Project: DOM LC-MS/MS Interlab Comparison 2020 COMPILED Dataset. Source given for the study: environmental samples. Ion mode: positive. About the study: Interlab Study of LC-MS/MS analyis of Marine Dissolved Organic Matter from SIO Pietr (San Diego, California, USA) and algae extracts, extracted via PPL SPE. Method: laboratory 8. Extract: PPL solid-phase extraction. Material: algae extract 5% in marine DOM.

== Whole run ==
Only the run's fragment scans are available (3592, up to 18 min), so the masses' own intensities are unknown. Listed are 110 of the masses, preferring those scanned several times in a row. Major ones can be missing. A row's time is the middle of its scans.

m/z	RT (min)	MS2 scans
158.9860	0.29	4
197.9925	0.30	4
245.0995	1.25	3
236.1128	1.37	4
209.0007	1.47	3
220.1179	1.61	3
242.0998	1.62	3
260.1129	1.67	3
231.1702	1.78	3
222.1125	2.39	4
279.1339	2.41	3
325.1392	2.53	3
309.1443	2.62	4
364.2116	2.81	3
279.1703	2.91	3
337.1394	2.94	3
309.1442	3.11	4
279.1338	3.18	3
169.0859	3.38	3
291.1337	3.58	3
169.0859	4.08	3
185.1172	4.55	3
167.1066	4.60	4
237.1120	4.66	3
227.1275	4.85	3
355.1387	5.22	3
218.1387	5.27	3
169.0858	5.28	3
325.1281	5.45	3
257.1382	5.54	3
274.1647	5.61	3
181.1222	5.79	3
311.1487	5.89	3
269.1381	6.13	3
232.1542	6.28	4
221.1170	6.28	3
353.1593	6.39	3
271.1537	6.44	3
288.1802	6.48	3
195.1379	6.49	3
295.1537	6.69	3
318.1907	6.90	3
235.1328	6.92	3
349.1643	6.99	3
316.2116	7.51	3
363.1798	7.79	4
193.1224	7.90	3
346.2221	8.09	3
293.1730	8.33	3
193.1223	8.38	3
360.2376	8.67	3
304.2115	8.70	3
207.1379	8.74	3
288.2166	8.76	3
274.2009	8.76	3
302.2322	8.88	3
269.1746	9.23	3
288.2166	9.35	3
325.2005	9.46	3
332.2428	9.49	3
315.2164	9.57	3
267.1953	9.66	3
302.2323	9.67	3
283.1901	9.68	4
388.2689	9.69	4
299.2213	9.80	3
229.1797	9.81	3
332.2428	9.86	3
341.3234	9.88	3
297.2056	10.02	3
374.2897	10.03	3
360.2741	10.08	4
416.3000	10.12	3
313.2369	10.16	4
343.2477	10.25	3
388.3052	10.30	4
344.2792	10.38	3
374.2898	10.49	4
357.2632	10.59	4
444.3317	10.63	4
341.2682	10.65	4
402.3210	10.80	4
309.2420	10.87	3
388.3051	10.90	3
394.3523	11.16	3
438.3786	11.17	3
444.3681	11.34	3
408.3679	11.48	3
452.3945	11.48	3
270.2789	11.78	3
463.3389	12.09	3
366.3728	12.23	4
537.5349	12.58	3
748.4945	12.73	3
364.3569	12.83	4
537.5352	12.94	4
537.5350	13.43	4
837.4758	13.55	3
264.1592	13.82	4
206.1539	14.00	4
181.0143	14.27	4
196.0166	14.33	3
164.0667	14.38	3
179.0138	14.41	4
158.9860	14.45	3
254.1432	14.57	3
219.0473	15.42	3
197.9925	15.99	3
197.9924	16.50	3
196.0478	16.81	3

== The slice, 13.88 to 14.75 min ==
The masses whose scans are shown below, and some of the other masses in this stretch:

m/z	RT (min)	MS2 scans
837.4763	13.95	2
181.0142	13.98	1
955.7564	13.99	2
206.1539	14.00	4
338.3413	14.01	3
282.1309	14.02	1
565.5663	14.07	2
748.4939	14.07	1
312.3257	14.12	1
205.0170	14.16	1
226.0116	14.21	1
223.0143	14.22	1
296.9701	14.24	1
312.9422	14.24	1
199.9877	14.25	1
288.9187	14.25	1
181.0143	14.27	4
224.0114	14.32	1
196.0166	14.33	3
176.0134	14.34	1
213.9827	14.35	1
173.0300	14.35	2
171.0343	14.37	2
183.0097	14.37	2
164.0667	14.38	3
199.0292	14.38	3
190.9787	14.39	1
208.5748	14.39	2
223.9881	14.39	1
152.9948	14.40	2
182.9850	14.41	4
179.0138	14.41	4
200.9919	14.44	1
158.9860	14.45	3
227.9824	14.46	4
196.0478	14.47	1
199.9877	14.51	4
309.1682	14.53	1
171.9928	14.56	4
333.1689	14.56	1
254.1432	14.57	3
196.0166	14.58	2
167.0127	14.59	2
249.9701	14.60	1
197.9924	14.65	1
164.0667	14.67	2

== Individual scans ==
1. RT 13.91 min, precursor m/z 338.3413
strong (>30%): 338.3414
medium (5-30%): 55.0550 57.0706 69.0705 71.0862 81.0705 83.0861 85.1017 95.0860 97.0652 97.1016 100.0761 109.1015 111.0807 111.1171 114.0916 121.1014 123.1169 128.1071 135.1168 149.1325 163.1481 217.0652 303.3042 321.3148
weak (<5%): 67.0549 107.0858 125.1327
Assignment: C22H44NO+; most likely C22H43NO as [M+H]+. No structure assigned.
Peaks:
  55.0550 C4H7+
  57.0706 C4H9+
  67.0549 C5H7+
  69.0705 C5H9+
  71.0862 C5H11+
  81.0705 C6H9+
  83.0861 C6H11+
  85.1017 C6H13+
  95.0860 C7H11+
  97.0652 C6H9O+
  97.1016 C7H13+
  100.0761 C5H10NO+
  107.0858 C8H11+
  109.1015 C8H13+
  111.0807 C7H11O+
  111.1171 C8H15+
  114.0916 C6H12NO+
  121.1014 C9H13+
  123.1169 C9H15+
  125.1327 C9H17+
  128.1071 C7H14NO+
  135.1168 C10H15+
  149.1325 C11H17+
  163.1481 C12H19+
  303.3042 C22H39+ (loss of H2O + NH3)
  321.3148 C22H41O+ (loss of NH3)
  338.3414 C22H44NO+ (precursor)

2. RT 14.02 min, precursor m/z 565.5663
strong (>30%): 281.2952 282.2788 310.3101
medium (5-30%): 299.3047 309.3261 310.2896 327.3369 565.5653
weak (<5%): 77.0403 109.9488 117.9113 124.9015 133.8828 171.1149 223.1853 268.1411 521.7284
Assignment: Likely N-[2-(hexadecanoylamino)ethyl]octadecanamide, CCCCCCCCCCCCCCCCCC(=O)NCCNC(=O)CCCCCCCCCCCCCCC or a close isomer (C36H72N2O2, [M+H]+).
Peaks:
  281.2952 C18H37N2+
  282.2788 C18H36NO+
  309.3261 C20H41N2+
  310.3101 C20H40NO+
  327.3369 C20H43N2O+
  565.5653 C36H73N2O2+ (precursor)

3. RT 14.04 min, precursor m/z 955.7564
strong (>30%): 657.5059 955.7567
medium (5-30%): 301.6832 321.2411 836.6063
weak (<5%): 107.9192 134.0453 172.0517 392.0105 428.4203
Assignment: Ion formula probably C57H104NaO9+.
Peaks:
  172.0517 C11H8O2+•
  321.2411 C18H34NaO3+
  657.5059 C39H70NaO6+
  955.7567 C57H104NaO9+ (precursor)

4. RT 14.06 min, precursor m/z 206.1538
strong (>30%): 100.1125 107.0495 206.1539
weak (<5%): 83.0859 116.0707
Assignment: C13H20NO+; most likely C13H19NO as [M+H]+. No structure assigned.
Ranked candidates for C13H19NO [M+H]+:
  2-[(cyclohexylamino)methyl]phenol, Oc1ccccc1CNC1CCCCC1: 0.46
  something else: 0.54
Peaks:
  100.1125 C6H14N+
  107.0495 C7H7O+ (loss of C6H13N)
  206.1539 C13H20NO+ (precursor)

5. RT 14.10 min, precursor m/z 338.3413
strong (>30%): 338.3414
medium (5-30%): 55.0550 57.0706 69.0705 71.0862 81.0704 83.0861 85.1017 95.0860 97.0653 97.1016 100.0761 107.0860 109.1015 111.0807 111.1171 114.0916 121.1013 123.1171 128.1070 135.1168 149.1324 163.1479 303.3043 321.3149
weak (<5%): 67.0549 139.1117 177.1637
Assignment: C22H43NO, seen as [M+H]+: FA 22:1 amide.
Peaks:
  55.0550 C4H7+
  57.0706 C4H9+
  67.0549 C5H7+
  69.0705 C5H9+
  71.0862 C5H11+
  81.0704 C6H9+
  83.0861 C6H11+
  85.1017 C6H13+
  95.0860 C7H11+
  97.0653 C6H9O+
  97.1016 C7H13+
  100.0761 C5H10NO+
  107.0860 C8H11+
  109.1015 C8H13+
  111.0807 C7H11O+
  111.1171 C8H15+
  114.0916 C6H12NO+
  121.1013 C9H13+
  123.1171 C9H15+
  128.1070 C7H14NO+
  135.1168 C10H15+
  139.1117 C9H15O+
  149.1324 C11H17+
  163.1479 C12H19+
  177.1637 C13H21+
  303.3043 C22H39+ (loss of H2O + NH3)
  321.3149 C22H41O+ (loss of NH3)
  338.3414 C22H44NO+ (precursor)

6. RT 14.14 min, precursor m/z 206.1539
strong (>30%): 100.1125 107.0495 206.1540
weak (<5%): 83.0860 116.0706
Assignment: C13H20NO+; most likely C13H19NO as [M+H]+. No structure assigned.
Ranked candidates for C13H19NO [M+H]+:
  2-[(cyclohexylamino)methyl]phenol, Oc1ccccc1CNC1CCCCC1: 0.46
  something else: 0.54
Peaks:
  100.1125 C6H14N+
  107.0495 C7H7O+ (loss of C6H13N)
  206.1540 C13H20NO+ (precursor)

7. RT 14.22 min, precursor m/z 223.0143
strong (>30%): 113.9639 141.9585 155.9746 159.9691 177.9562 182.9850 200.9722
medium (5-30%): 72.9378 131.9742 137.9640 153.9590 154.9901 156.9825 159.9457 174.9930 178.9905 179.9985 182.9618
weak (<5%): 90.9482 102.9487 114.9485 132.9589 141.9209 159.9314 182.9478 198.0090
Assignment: Likely inorganic or metal-containing ion.

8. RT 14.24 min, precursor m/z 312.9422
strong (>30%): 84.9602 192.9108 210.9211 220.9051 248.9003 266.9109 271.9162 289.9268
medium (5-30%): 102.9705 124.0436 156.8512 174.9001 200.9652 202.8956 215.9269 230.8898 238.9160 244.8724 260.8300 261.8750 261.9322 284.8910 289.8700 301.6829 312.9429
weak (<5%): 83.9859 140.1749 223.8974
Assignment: Likely inorganic or metal-containing ion.

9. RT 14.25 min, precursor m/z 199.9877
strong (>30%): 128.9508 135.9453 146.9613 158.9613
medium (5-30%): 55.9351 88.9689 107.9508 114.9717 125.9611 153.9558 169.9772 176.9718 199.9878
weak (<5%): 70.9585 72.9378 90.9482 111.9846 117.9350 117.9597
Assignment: Likely inorganic or metal-containing ion.

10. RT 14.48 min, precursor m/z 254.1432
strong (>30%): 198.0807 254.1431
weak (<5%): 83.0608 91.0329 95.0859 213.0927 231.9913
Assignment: [M+H]+ of C11H19N5S: Irgarol, CSc1nc(NC2CC2)nc(NC(C)(C)C)n1, or an isomer much like it.
Ranked candidates for C11H19N5S [M+H]+:
  Irgarol, CSc1nc(NC2CC2)nc(NC(C)(C)C)n1: 0.46
  something else: 0.54
Peaks:
  198.0807 C7H12N5S+ (loss of C4H8)
  254.1431 C11H20N5S+ (precursor)

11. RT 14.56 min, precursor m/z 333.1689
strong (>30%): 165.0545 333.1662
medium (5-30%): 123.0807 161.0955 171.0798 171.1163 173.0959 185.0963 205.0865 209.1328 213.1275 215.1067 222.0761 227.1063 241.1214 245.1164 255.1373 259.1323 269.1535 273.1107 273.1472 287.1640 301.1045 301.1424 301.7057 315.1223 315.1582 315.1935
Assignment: Composition C19H25O5+; not identified further.
Peaks:
  123.0807 C8H11O+
  161.0955 C11H13O+
  165.0545 C9H9O3+
  171.0798 C12H11O+
  171.1163 C13H15+
  173.0959 C12H13O+
  185.0963 C13H13O+
  205.0865 C12H13O3+
  209.1328 C16H17+
  213.1275 C15H17O+
  215.1067 C14H15O2+
  227.1063 C15H15O2+
  269.1535 C18H21O2+ (loss of CH2O2 + H2O)
  287.1640 C18H23O3+ (loss of CH2O2)

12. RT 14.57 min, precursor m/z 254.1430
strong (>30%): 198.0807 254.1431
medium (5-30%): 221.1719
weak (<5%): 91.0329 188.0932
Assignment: [M+H]+ of C11H19N5S: Irgarol, CSc1nc(NC2CC2)nc(NC(C)(C)C)n1.
Ranked candidates for C11H19N5S [M+H]+:
  Irgarol, CSc1nc(NC2CC2)nc(NC(C)(C)C)n1: 0.92
  something else: 0.08
Peaks:
  198.0807 C7H12N5S+ (loss of C4H8)
  254.1431 C11H20N5S+ (precursor)

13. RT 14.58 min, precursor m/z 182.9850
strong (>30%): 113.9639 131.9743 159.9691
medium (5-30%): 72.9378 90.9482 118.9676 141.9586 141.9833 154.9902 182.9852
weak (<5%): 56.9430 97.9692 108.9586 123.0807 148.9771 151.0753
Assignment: Likely inorganic or metal-containing ion.

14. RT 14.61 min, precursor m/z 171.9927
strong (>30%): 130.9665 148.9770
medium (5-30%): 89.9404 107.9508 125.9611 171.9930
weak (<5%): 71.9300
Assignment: Likely inorganic or metal-containing ion.

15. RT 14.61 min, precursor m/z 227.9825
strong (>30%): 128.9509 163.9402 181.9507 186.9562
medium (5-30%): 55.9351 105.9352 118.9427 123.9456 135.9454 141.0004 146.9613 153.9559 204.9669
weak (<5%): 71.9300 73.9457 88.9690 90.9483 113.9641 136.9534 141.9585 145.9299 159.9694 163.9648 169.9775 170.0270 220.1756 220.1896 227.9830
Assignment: Likely inorganic or metal-containing ion.

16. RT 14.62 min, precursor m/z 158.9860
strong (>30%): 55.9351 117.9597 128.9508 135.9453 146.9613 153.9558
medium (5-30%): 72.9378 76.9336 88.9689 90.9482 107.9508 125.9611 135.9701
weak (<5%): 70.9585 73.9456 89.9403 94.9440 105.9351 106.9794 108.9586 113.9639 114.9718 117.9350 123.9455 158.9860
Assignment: Likely inorganic or metal-containing ion.

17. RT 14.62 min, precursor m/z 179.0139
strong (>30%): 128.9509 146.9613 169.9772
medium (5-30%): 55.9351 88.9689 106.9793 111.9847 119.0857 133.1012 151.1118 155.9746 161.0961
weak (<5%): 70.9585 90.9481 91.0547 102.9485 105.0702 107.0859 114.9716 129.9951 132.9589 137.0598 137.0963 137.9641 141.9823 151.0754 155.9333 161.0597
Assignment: Likely inorganic or metal-containing ion.

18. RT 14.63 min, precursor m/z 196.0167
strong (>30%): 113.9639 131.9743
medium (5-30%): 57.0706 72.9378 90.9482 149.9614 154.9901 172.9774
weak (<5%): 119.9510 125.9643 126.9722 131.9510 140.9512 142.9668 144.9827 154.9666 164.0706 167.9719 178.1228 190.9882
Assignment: Likely inorganic or metal-containing ion.

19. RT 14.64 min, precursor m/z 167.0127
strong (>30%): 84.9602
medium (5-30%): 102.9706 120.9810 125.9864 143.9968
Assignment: Likely inorganic or metal-containing ion.

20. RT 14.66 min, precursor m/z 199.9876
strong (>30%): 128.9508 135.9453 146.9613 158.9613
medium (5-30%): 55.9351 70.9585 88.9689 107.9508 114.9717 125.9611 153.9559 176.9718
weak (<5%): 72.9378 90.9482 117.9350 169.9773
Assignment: Likely inorganic or metal-containing ion.

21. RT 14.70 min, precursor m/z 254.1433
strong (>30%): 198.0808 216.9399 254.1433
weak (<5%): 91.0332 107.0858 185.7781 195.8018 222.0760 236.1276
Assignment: [M+H]+ of C11H19N5S; best candidate, uncertain: Irgarol, CSc1nc(NC2CC2)nc(NC(C)(C)C)n1. Likely class: Triazines.
Ranked candidates for C11H19N5S [M+H]+:
  Irgarol, CSc1nc(NC2CC2)nc(NC(C)(C)C)n1: 0.64
  something else: 0.36
Peaks:
  198.0808 C7H12N5S+ (loss of C4H8)
  254.1433 C11H20N5S+ (precursor)

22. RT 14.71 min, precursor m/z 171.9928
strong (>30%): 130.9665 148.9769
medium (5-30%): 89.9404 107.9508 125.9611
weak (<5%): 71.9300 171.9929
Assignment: Likely inorganic or metal-containing ion.

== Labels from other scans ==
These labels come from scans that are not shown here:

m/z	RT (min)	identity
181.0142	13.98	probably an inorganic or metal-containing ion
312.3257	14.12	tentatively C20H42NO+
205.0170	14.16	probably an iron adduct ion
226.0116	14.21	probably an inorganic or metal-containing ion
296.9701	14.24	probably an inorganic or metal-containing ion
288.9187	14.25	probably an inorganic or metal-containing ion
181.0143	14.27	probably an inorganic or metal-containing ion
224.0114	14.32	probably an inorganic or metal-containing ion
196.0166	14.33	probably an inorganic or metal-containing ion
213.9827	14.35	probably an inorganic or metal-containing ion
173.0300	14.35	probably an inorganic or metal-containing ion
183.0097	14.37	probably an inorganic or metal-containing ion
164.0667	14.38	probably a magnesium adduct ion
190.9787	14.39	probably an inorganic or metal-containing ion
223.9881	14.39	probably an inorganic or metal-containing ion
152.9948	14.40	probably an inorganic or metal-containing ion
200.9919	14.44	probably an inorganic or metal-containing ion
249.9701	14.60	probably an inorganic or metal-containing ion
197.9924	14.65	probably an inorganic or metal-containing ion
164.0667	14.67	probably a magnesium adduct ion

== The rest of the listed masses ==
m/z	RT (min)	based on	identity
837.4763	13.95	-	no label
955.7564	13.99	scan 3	tentatively C57H104NaO9+
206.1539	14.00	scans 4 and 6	probably C13H19NO [M+H]+
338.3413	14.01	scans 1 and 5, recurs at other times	putatively FA 22:1 amide, C22H43NO [M+H]+, usually a lab contaminant (perhaps background, or a peak's tail)
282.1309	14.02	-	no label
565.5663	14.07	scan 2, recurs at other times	likely N-[2-(hexadecanoylamino)ethyl]octadecanamide or an isomer, C36H72N2O2 [M+H]+, usually a lab contaminant (perhaps background, or a peak's tail)
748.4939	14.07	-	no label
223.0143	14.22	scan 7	probably an inorganic or metal-containing ion
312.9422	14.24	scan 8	probably an inorganic or metal-containing ion
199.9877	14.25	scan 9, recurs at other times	probably an inorganic or metal-containing ion (perhaps background, or a peak's tail)
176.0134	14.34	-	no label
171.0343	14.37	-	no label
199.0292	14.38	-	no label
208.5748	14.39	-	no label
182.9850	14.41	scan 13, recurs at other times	probably an inorganic or metal-containing ion (perhaps background, or a peak's tail)
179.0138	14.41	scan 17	probably an inorganic or metal-containing ion
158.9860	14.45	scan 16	probably an inorganic or metal-containing ion
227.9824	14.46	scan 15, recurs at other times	probably an inorganic or metal-containing ion (perhaps background, or a peak's tail)
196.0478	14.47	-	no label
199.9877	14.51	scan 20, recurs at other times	probably an inorganic or metal-containing ion (perhaps background, or a peak's tail)
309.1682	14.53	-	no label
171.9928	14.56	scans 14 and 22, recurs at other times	probably an inorganic or metal-containing ion (perhaps background, or a peak's tail)
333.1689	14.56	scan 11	C19H25O5+
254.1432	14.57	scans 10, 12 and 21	Irgarol or an isomer, C11H19N5S [M+H]+
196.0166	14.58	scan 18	probably an inorganic or metal-containing ion
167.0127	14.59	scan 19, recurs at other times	probably an inorganic or metal-containing ion (perhaps background, or a peak's tail)